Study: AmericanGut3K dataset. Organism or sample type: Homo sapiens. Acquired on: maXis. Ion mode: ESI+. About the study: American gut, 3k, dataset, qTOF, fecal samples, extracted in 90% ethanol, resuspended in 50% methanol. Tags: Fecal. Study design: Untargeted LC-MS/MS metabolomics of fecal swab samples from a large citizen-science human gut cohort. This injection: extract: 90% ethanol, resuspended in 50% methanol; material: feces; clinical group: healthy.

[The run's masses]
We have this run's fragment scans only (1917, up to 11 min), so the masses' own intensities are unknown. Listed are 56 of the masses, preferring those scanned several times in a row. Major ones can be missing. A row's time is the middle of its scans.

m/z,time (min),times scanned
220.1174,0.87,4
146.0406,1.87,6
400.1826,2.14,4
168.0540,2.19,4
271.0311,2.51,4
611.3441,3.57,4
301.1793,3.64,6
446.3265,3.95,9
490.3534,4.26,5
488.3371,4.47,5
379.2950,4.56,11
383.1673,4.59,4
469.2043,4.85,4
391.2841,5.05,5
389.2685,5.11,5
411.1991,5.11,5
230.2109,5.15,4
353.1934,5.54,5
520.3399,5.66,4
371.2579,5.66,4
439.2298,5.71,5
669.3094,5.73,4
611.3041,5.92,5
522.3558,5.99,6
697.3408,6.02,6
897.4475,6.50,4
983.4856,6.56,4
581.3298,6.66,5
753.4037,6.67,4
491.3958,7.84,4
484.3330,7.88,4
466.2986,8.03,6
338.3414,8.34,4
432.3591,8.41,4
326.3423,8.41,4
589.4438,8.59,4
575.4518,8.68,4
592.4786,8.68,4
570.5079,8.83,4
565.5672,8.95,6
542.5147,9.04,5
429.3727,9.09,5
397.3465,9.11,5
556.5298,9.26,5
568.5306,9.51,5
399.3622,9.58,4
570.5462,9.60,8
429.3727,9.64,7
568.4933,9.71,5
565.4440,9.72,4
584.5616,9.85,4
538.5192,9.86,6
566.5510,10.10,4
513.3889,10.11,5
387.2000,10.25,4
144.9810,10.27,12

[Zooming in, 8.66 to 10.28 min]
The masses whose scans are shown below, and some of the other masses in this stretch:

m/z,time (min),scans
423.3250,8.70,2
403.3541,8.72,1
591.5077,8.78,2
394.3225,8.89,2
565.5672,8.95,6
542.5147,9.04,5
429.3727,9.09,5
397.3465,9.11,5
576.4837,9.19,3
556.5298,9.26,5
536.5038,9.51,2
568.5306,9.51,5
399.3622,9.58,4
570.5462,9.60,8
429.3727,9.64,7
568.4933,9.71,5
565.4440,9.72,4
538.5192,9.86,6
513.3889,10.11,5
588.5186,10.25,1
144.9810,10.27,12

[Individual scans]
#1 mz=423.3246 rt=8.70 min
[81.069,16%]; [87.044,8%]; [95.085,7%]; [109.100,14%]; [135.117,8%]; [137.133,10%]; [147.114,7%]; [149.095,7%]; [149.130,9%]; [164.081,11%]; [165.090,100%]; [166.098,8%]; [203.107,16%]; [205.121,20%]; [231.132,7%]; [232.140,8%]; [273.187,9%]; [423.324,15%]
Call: Composition C29H43O2+; not identified further. Estimated probability 1.00.
Annotated peaks:
- 423.324 C29H43O2+ precursor
- 205.121 C13H17O2+
- 165.090 C10H13O2+
- 149.095 C10H13O+
- 109.100 C8H13+
- 95.085 C7H11+
- 87.044 C4H7O2+
- 81.069 C6H9+

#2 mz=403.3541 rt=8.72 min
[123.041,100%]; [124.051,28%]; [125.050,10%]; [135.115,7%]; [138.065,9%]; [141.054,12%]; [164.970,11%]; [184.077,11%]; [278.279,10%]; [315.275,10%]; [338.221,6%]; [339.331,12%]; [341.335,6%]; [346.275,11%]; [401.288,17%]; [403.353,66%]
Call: Best ion formula, uncertain: C25H48NaO2+. This ion alone may not settle the call.

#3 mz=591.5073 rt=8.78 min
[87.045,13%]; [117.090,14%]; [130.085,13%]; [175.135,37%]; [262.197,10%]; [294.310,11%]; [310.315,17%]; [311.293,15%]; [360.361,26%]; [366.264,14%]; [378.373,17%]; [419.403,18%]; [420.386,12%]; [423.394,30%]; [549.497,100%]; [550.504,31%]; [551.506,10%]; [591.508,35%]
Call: Candidate ion formulas, none certain: C36H67N2O4+, score 0.08.

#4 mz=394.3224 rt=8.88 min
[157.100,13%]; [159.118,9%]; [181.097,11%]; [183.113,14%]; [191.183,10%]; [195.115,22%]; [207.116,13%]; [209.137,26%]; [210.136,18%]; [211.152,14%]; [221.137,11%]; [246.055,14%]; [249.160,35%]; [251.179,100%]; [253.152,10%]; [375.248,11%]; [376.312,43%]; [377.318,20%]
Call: Low-mass fragments fit 157.100 C12H13+.

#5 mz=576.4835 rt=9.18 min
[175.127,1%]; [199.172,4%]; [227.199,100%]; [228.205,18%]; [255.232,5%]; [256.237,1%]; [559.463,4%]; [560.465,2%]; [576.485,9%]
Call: Composition C32H66NO7+; not identified further. This ion alone may not settle the call. Estimated probability 0.92.
Annotated peaks:
- 576.485 C32H66NO7+ precursor
- 227.199 C14H27O2+

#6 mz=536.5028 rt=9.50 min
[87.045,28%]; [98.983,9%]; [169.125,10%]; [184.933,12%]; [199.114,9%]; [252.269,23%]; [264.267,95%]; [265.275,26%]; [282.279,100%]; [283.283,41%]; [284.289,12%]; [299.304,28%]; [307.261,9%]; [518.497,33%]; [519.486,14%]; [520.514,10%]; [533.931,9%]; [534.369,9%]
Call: Lipid: Cer 18:1;O2/16:1 (C34H65NO3, [M+H]+).
Annotated peaks:
- 307.261 C20H35O2+
- 282.279 C18H36NO+
- 264.267 C18H34N+

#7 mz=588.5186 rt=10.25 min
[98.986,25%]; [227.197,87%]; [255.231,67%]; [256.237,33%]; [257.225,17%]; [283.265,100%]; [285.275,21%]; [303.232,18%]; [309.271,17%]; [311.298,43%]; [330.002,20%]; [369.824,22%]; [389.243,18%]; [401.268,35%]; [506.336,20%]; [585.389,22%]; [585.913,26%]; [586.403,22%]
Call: Best ion formula, uncertain: C34H70NO6+.

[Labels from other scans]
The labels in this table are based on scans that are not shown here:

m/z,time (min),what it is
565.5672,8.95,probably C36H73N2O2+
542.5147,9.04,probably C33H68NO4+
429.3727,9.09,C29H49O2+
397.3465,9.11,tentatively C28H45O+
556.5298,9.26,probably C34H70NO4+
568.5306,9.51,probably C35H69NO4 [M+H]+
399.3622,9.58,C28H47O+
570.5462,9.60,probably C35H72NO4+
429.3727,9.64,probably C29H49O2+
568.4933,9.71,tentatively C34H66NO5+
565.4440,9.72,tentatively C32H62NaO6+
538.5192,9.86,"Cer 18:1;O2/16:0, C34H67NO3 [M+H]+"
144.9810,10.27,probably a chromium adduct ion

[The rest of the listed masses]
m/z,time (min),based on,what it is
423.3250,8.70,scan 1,C29H43O2+
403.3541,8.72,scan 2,tentatively C25H48NaO2+
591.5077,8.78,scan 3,no label
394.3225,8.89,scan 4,no label
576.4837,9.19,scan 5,probably C32H66NO7+
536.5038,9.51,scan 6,"Cer 18:1;O2/16:1, C34H65NO3 [M+H]+"
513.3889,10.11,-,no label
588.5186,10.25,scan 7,tentatively C34H70NO6+